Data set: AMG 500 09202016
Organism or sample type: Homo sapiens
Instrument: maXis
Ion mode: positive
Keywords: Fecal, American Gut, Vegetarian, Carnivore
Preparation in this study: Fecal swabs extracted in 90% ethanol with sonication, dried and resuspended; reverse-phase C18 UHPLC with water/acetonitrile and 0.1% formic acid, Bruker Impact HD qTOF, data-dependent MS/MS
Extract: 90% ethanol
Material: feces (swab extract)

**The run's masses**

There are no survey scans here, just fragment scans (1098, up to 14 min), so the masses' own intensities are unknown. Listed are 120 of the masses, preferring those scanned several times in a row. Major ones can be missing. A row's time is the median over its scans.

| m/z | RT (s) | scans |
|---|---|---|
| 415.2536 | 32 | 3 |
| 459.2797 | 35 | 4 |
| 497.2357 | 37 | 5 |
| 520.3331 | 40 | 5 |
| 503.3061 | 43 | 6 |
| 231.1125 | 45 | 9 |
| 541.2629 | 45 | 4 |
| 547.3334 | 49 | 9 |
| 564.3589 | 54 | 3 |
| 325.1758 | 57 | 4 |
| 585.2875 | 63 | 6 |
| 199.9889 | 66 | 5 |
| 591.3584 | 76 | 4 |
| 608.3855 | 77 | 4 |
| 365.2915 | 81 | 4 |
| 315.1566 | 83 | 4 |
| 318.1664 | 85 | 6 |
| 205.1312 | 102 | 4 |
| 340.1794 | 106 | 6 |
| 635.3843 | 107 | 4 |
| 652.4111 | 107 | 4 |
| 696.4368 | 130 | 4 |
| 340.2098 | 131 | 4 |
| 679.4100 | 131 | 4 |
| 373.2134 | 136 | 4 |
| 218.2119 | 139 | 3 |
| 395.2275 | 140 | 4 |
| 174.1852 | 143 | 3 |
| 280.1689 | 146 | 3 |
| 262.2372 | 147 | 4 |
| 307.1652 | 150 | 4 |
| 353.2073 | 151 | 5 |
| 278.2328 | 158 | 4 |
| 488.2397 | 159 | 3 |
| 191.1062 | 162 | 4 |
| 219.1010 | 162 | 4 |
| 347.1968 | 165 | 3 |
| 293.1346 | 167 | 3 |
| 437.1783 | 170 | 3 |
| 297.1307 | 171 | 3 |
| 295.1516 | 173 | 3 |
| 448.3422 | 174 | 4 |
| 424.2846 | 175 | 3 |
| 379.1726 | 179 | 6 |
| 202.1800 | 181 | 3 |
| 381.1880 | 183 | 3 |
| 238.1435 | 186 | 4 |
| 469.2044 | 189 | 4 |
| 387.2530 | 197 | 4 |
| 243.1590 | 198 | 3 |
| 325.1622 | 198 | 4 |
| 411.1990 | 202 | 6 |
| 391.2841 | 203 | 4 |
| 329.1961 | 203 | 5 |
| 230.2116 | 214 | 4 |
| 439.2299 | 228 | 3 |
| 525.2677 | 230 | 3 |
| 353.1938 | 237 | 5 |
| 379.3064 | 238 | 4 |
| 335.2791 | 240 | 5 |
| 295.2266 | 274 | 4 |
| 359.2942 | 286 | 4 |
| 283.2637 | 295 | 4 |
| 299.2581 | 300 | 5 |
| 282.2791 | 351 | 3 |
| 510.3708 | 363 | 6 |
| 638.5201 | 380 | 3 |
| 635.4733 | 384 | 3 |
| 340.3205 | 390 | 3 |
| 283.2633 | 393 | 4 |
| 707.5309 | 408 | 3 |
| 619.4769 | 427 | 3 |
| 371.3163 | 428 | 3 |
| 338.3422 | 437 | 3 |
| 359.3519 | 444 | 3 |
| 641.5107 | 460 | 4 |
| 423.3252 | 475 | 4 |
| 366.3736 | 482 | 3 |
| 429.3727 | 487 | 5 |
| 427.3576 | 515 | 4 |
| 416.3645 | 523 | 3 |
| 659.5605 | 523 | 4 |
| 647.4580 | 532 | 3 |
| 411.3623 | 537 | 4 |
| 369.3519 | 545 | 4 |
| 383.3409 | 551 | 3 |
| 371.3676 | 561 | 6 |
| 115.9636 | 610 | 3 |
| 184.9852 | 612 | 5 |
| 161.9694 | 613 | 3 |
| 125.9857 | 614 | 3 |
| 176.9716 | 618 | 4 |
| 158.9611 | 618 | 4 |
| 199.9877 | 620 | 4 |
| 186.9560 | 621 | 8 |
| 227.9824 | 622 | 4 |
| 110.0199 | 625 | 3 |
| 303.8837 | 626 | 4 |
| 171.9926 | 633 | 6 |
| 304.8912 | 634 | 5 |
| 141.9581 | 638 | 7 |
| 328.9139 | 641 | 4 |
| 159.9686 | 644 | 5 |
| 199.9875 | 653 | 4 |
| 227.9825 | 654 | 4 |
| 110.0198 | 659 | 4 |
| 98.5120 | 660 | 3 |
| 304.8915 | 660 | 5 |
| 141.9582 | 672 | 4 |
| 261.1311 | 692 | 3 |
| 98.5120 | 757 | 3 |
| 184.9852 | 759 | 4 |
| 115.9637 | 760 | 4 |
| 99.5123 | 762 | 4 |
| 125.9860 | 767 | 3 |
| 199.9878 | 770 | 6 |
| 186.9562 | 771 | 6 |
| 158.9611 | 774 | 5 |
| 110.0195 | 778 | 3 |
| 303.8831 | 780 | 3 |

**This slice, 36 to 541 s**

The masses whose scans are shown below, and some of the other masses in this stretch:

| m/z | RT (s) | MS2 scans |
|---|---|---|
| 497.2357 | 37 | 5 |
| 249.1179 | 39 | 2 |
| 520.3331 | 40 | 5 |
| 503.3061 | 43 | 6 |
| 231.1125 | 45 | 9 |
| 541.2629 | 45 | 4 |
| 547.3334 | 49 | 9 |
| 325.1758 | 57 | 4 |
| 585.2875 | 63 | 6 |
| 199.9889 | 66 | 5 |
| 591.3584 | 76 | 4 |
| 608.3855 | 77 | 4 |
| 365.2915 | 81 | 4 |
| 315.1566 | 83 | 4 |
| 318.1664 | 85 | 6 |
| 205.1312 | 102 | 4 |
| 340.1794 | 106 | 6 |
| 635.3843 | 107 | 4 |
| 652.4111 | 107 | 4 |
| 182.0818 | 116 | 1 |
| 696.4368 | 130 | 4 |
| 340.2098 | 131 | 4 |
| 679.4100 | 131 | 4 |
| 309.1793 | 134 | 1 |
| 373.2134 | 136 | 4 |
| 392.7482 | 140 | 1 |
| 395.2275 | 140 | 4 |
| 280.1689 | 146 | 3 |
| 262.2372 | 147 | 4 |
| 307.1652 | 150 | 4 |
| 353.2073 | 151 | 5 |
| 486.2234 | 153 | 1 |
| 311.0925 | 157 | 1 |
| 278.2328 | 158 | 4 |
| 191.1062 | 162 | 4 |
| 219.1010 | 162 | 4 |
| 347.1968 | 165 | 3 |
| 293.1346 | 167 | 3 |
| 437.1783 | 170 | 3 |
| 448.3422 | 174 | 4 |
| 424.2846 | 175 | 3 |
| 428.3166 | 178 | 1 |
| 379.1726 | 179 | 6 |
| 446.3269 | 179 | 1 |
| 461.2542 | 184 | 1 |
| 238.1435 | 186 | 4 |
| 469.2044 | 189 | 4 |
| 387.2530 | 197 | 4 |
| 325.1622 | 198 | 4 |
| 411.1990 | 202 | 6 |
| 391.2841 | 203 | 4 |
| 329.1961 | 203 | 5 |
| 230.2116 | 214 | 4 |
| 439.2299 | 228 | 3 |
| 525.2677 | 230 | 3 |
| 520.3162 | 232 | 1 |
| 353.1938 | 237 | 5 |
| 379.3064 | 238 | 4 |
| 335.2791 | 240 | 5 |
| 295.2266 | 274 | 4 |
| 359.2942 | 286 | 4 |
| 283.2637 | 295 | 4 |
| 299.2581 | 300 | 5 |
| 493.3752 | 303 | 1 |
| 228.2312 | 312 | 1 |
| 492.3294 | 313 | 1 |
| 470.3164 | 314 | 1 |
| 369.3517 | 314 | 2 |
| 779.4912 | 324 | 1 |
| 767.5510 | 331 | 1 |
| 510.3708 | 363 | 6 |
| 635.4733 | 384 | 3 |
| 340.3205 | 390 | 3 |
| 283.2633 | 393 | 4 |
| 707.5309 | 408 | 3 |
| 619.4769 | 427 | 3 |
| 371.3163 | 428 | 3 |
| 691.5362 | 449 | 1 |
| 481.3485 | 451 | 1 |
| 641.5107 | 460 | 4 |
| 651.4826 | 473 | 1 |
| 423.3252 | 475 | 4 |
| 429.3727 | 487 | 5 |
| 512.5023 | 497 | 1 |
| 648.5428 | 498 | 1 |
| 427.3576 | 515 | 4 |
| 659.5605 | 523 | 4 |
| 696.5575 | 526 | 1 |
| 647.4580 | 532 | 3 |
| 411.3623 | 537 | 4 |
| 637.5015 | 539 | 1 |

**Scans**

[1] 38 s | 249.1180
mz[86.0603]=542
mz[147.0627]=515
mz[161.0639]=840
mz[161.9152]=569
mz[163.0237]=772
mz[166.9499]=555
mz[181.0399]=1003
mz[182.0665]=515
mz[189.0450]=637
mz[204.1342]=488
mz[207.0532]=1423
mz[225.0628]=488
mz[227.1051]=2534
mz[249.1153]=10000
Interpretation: Fragments with one fitting formula: 86.0603 C4H8NO+.

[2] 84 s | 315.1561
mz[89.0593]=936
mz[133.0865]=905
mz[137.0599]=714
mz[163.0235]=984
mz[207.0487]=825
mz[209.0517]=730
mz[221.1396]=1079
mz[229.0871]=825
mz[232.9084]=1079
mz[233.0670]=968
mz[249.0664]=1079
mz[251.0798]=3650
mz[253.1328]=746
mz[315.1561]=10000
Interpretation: Fragments with one fitting formula: 137.0599 C8H9O2+, 89.0593 C4H9O2+.

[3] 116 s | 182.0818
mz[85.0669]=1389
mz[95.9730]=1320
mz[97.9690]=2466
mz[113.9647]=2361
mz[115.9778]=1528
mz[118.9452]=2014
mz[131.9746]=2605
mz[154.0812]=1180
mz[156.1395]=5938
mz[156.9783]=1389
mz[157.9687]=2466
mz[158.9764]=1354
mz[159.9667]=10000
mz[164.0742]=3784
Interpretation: Unknown.

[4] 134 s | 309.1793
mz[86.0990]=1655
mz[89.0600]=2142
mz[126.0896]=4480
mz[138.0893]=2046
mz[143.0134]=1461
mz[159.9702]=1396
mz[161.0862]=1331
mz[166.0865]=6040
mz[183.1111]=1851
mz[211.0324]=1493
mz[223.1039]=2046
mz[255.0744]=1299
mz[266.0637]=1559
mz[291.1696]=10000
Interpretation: Best ion formula, uncertain: C16H25N2O4+. A better scan would help confirm this.

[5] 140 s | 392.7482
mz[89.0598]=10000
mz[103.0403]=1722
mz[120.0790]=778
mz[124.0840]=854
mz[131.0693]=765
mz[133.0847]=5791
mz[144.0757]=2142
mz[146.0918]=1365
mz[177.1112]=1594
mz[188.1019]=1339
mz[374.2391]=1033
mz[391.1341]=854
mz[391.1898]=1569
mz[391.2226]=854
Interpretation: Fragments with one fitting formula: 146.0918 C5H12N3O2+, 144.0757 C5H10N3O2+, 89.0598 C4H9O2+.

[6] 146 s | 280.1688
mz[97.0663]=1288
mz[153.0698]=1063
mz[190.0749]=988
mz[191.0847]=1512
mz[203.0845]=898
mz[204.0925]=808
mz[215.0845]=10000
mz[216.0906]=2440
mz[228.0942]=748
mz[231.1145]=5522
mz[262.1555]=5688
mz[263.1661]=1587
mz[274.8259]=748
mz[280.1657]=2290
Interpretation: Ion formula C19H22NO+; adduct and structure open. Some main peaks are unassigned, so the spectrum may be mixed.

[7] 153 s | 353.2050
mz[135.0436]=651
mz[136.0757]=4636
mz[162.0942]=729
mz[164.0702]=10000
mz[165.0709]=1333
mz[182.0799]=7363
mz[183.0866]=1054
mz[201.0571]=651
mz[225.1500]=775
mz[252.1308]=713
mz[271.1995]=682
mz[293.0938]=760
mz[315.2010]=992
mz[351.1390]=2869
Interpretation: Best ion formula, uncertain: C18H29N2O5+. A better scan would help confirm this.
Assigned peaks:
  135.0436 C8H7O2+
  136.0757 C8H10NO+
  164.0702 C9H10NO2+ loss of C9H19NO3
  182.0799 C9H12NO3+ loss of C9H17NO2

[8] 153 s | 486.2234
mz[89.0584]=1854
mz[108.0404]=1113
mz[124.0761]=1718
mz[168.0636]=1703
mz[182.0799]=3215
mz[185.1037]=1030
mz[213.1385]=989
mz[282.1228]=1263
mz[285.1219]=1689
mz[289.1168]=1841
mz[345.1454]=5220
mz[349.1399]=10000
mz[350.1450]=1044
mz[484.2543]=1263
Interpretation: Fragments with one fitting formula: 124.0761 C7H10NO+.

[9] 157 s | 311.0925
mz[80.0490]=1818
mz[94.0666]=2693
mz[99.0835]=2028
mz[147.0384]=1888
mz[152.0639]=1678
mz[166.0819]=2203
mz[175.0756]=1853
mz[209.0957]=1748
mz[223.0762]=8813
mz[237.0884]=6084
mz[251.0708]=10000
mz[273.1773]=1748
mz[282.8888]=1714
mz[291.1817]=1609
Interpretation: Ion formula C18H15O5+; adduct and structure open. A better scan would help confirm this. Some main peaks are unassigned, so the spectrum may be mixed.

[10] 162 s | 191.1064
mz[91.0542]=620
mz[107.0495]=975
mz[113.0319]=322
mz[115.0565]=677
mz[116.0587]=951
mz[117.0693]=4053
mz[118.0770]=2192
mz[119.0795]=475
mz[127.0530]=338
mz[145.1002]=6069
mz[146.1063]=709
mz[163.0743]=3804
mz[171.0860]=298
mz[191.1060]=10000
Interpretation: Likely formula C12H14O2 ([M+H]+, ion C12H15O2+).
Assigned peaks:
  91.0542 C7H7+ loss of C5H8O2
  107.0495 C7H7O+ loss of C5H8O
  117.0693 C9H9+ loss of C3H6O2
  118.0770 C9H10+•
  127.0530 C10H7+
  145.1002 C11H13+ loss of CH2O2
  163.0743 C10H11O2+ loss of C2H4
  191.1060 precursor

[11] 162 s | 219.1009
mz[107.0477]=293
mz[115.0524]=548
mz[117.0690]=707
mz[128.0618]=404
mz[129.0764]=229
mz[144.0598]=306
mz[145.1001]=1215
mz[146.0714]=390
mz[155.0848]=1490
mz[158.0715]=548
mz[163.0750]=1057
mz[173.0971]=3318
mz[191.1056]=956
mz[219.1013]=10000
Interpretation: Likely formula C13H14O3 ([M+H]+, ion C13H15O3+).
Assigned peaks:
  117.0690 C9H9+ loss of C4H6O3
  128.0618 C10H8+•
  145.1001 C11H13+ loss of C2H2O3
  146.0714 C10H10O+•
  155.0848 C12H11+ loss of CH2O2 + H2O
  158.0715 C11H10O+•
  163.0750 C10H11O2+ loss of C3H4O
  191.1056 C12H15O2+ loss of CO
  219.1013 precursor
Ranked candidates for C13H14O3 [M+H]+:
  2-(2-methyl-3-oxo-1,2-dihydroinden-5-yl)propanoic acid, CC1Cc2ccc(C(C)C(=O)O)cc2C1=O, p=12%
  something else, p=88%

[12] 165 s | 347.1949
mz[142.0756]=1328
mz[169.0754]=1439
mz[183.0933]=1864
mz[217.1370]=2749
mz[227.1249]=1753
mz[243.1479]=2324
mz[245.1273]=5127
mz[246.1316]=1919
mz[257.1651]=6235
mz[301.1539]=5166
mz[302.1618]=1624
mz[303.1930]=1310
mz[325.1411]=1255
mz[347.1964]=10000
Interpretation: No confident match or formula.

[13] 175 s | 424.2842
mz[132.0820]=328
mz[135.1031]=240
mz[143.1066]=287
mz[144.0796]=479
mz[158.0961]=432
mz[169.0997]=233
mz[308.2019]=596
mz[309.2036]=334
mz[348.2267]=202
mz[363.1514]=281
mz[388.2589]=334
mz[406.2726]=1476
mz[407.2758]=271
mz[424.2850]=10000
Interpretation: Best ion formula, uncertain: C27H38NO3+. A better scan would help confirm this.

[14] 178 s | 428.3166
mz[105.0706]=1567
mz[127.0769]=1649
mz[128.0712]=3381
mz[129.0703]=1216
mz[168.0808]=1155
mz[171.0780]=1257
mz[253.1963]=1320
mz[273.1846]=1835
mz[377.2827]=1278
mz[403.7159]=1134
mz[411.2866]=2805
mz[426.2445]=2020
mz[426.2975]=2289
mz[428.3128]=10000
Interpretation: Best ion formula, uncertain: C27H42NO3+. A better scan would help confirm this.

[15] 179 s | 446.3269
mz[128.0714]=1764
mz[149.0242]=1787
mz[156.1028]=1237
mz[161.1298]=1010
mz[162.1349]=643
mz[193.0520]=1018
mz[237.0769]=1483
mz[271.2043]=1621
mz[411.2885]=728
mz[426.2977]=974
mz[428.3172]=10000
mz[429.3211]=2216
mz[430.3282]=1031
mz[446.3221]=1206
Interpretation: Ion formula C27H44NO4+; adduct and structure open.

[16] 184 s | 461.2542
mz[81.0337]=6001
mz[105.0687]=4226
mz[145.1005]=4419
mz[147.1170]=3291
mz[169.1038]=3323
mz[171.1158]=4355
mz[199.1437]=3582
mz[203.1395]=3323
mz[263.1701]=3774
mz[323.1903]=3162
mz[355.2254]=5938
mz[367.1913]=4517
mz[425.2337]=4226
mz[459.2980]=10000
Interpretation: Best ion formula, uncertain: C26H37O7+. A better scan would help confirm this.

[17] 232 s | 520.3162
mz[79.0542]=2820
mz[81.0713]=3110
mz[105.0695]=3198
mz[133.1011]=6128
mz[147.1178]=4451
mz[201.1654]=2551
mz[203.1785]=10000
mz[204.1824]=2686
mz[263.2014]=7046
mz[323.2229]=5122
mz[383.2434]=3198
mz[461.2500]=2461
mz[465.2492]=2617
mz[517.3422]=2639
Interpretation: Fragments with one fitting formula: 133.1011 C10H13+, 105.0695 C8H9+, 79.0542 C6H7+.

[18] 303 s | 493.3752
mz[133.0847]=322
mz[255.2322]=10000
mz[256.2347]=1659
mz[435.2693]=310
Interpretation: [M+H]+ of C26H52O8; a weak lead is CCCCCCCCCCCCCC(=O)OCCOCCOCCOCCOCCOCCO or something close to it. Likely class: Fatty Acyls.
Assigned peaks:
  255.2322 C16H31O2+

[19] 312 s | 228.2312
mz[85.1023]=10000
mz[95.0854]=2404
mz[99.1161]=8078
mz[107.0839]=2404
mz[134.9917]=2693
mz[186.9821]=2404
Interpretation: Best ion formula, uncertain: C14H30NO+.

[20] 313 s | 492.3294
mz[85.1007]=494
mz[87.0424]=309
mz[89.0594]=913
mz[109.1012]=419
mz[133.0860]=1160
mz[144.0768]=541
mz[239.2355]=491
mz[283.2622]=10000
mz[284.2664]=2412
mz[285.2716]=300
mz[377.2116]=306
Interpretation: Fragments with one fitting formula: 133.0860 C6H13O3+, 89.0594 C4H9O2+.

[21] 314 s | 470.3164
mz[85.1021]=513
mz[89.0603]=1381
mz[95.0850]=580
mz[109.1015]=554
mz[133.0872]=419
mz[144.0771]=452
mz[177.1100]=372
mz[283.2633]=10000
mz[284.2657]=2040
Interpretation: Fragments with one fitting formula: 109.1015 C8H13+, 95.0850 C7H11+.

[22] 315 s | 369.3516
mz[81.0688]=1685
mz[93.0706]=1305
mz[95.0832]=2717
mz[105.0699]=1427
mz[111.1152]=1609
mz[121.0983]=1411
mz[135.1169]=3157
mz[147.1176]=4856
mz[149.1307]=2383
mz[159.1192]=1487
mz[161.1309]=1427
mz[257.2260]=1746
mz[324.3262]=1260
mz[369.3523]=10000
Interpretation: Ion formula C27H45+; adduct and structure open.

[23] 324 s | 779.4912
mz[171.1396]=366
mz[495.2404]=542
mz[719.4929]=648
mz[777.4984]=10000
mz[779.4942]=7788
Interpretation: Best ion formula, uncertain: C38H76KO13+. This ion alone may not settle the call.

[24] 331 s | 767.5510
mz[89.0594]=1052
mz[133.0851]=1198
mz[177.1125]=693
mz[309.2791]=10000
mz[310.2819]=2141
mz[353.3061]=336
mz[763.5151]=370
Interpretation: Best ion formula, uncertain: C40H79O13+.
Assigned peaks:
  89.0594 C4H9O2+
  133.0851 C6H13O3+
  177.1125 C8H17O4+
  309.2791 C20H37O2+
Ranked candidates for C40H78O13 [M+H]+:
  CCCCCCCCC=CCCCCCCCC(=O)OCCOCCOCCOCCOCCOCCOCCOCCOCCOCCOCCO (in silico), p=14%
  something else, p=86%

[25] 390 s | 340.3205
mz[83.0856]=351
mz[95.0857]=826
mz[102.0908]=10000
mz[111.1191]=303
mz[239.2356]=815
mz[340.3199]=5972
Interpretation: Best ion formula, uncertain: C21H42NO2+. This spectrum alone may not be enough to confirm it.
Assigned peaks:
  95.0857 C7H11+
  102.0908 C5H12NO+
  239.2356 C16H31O+ loss of C5H11NO
  340.3199 precursor

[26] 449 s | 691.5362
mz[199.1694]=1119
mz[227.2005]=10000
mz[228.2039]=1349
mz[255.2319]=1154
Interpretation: Best ion formula, uncertain: C38H75O10+. This ion alone may not settle the call.
Assigned peaks:
  199.1694 C12H23O2+
  227.2005 C14H27O2+
  255.2319 C16H31O2+

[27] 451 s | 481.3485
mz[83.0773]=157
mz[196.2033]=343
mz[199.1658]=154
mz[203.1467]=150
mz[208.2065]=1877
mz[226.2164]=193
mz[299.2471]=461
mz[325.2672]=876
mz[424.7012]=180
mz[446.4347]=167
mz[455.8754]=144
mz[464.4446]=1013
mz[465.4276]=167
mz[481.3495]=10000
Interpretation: No confident match or formula.

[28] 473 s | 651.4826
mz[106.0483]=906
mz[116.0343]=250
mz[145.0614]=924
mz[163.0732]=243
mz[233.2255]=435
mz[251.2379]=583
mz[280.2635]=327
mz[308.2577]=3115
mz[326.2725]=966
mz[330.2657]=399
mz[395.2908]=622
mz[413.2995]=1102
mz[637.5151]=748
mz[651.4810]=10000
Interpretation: Fragments with one fitting formula: 116.0343 C4H6NO3+.

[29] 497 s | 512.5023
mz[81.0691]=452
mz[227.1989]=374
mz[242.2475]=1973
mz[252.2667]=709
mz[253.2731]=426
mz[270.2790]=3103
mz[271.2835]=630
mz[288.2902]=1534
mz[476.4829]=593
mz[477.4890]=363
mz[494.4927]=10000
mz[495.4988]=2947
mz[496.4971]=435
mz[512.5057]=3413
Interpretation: Likely formula C32H65NO3 ([M+H]+, ion C32H66NO3+). Likely class: Sphingolipids.
Assigned peaks:
  81.0691 C6H9+
  242.2475 C15H32NO+
  270.2790 C17H36NO+
  288.2902 C17H38NO2+
  476.4829 C32H62NO+ loss of 2 H2O
  494.4927 C32H64NO2+ loss of H2O
  512.5057 precursor

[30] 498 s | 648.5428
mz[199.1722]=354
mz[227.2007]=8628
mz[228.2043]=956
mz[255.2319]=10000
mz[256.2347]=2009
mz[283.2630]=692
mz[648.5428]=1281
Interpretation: Formula candidates: C42H70N3O2+, score 0.26.

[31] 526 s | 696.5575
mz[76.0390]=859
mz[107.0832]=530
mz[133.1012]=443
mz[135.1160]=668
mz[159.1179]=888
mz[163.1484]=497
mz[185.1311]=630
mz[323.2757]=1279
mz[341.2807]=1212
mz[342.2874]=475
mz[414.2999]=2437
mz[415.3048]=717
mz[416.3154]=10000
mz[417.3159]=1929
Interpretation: Likely CCCCCC=CCC=CCCCCCCCC(=O)OC1CCC2(C)C(CCC3C2CCC2(C)C(C(C)CCC(=O)NCC(=O)O)CCC32)C1 or a close isomer (C44H73NO5, [M+H]+). Likely class: Steroids and steroid derivatives.
Assigned peaks:
  76.0390 C2H6NO2+
  133.1012 C10H13+
  135.1160 C10H15+
  163.1484 C12H19+
  185.1311 C14H17+
  414.2999 C26H40NO3+
  416.3154 C26H42NO3+

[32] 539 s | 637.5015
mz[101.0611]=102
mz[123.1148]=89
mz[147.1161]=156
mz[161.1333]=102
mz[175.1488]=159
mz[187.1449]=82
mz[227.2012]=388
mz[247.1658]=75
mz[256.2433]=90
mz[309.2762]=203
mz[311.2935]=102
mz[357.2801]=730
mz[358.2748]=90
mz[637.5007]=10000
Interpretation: Fragments with one fitting formula: 147.1161 C11H15+.

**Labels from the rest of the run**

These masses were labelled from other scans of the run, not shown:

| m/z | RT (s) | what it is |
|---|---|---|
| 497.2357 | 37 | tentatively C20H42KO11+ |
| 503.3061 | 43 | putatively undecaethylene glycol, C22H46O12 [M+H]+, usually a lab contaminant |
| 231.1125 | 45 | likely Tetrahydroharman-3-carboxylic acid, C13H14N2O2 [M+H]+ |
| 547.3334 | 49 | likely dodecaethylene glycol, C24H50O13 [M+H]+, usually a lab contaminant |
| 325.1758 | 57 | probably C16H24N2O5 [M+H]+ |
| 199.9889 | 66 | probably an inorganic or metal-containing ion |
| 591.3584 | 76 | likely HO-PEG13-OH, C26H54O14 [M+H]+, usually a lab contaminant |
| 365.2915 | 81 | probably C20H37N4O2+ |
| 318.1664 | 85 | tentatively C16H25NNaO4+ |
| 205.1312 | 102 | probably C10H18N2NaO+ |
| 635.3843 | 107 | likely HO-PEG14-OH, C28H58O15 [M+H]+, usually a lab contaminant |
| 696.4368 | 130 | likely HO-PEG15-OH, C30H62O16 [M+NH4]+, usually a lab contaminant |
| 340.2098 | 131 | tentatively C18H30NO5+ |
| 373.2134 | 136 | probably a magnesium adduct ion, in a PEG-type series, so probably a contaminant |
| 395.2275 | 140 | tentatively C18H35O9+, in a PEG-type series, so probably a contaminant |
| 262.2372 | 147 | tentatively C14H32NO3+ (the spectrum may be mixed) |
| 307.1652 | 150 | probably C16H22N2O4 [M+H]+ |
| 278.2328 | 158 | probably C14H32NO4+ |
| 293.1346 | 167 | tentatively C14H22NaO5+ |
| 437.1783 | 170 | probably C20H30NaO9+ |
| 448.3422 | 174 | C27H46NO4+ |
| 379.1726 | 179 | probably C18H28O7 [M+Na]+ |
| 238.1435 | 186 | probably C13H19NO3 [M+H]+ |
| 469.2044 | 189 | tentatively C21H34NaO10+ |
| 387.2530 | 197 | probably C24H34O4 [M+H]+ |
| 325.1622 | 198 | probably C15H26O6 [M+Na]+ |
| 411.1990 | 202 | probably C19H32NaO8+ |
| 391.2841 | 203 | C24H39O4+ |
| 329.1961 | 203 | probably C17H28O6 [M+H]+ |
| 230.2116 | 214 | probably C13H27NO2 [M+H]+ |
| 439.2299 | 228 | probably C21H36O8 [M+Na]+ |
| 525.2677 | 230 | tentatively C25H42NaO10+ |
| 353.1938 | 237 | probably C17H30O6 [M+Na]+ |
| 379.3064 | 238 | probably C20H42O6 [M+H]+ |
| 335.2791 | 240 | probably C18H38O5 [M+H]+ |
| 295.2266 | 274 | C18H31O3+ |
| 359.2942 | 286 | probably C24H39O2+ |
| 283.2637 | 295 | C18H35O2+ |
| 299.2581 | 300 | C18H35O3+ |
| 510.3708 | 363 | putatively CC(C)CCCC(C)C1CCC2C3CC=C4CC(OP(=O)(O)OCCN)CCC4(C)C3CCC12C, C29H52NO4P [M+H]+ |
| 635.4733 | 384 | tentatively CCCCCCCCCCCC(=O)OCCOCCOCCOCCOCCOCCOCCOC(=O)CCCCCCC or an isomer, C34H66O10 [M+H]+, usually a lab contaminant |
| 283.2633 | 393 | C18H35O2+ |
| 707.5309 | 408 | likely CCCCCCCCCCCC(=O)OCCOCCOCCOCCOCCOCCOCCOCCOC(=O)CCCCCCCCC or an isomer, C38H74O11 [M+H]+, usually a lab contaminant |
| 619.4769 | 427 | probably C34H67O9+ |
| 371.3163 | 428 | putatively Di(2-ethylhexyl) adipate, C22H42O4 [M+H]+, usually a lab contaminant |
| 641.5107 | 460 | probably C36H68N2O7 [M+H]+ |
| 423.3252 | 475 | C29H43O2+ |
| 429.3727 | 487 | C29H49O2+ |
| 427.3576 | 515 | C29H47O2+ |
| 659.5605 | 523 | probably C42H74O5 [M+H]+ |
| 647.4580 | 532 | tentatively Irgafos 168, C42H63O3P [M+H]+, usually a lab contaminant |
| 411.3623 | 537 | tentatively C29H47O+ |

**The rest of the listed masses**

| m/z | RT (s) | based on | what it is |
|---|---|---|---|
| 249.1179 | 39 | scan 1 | not assigned |
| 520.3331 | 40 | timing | probably [M+NH4]+ of the molecule that gives 503.3061 (putatively undecaethylene glycol), usually a lab contaminant |
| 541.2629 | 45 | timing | probably [M+K]+ of the molecule that gives 503.3061 (putatively undecaethylene glycol), usually a lab contaminant |
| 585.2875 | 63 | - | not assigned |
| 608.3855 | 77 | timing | probably [M+NH4]+ of the molecule that gives 591.3584 (likely HO-PEG13-OH), usually a lab contaminant |
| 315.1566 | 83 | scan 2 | not assigned |
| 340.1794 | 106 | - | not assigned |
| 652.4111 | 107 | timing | probably [M+NH4]+ of the molecule that gives 635.3843 (likely HO-PEG14-OH), usually a lab contaminant |
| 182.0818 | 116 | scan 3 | not assigned |
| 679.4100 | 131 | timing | probably [M+H]+ of the molecule that gives 696.4368 (likely HO-PEG15-OH), usually a lab contaminant |
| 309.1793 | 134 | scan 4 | tentatively C16H25N2O4+ |
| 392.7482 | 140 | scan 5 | not assigned |
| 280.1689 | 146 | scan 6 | probably C19H22NO+ (the spectrum may be mixed) |
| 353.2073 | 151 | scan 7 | tentatively C18H29N2O5+ |
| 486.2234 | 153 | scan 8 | not assigned |
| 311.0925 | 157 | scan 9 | probably C18H15O5+ (the spectrum may be mixed) |
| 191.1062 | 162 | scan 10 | probably C12H14O2 [M+H]+ |
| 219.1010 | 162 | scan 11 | probably C13H14O3 [M+H]+ |
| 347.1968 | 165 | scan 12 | not assigned |
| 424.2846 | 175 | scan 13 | tentatively C27H38NO3+ |
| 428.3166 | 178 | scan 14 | tentatively C27H42NO3+ |
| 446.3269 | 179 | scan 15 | probably C27H44NO4+ |
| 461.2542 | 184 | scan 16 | tentatively C26H37O7+ |
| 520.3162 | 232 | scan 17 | not assigned |
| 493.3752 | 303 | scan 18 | tentatively CCCCCCCCCCCCCC(=O)OCCOCCOCCOCCOCCOCCO or an isomer, C26H52O8 [M+H]+, usually a lab contaminant |
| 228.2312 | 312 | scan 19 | tentatively C14H30NO+ |
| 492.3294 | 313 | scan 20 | not assigned |
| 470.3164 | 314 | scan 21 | not assigned |
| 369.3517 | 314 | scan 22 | probably C27H45+ |
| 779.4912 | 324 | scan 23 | tentatively C38H76KO13+ |
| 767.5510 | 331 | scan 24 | tentatively C40H79O13+ |
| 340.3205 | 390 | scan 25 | tentatively C21H42NO2+ |
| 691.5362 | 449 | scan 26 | tentatively C38H75O10+ |
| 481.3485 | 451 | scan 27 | not assigned |
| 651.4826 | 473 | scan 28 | not assigned |
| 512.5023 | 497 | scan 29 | probably C32H65NO3 [M+H]+ |
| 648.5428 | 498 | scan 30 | not assigned |
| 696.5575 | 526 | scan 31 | likely CCCCCC=CCC=CCCCCCCCC(=O)OC1CCC2(C)C(CCC3C2CCC2(C)C(C(C)CCC(=O)NCC(=O)O)CCC32)C1 or an isomer, C44H73NO5 [M+H]+ |
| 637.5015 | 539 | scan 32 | not assigned |

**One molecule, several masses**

- At 43 s, 3 masses probably come from one molecule, putatively undecaethylene glycol (C22H46O12), usually a lab contaminant: 503.3061 [M+H]+, 520.3331 [M+NH4]+ and 541.2629 [M+K]+.
- At 76 s, 2 masses probably come from one molecule, likely HO-PEG13-OH (C26H54O14), usually a lab contaminant: 591.3584 [M+H]+ and 608.3855 [M+NH4]+.
- At 107 s, 2 masses probably come from one molecule, likely HO-PEG14-OH (C28H58O15), usually a lab contaminant: 635.3843 [M+H]+ and 652.4111 [M+NH4]+.
- At 130 s, 2 masses probably come from one molecule, likely HO-PEG15-OH (C30H62O16), usually a lab contaminant: 696.4368 [M+NH4]+ and 679.4100 [M+H]+.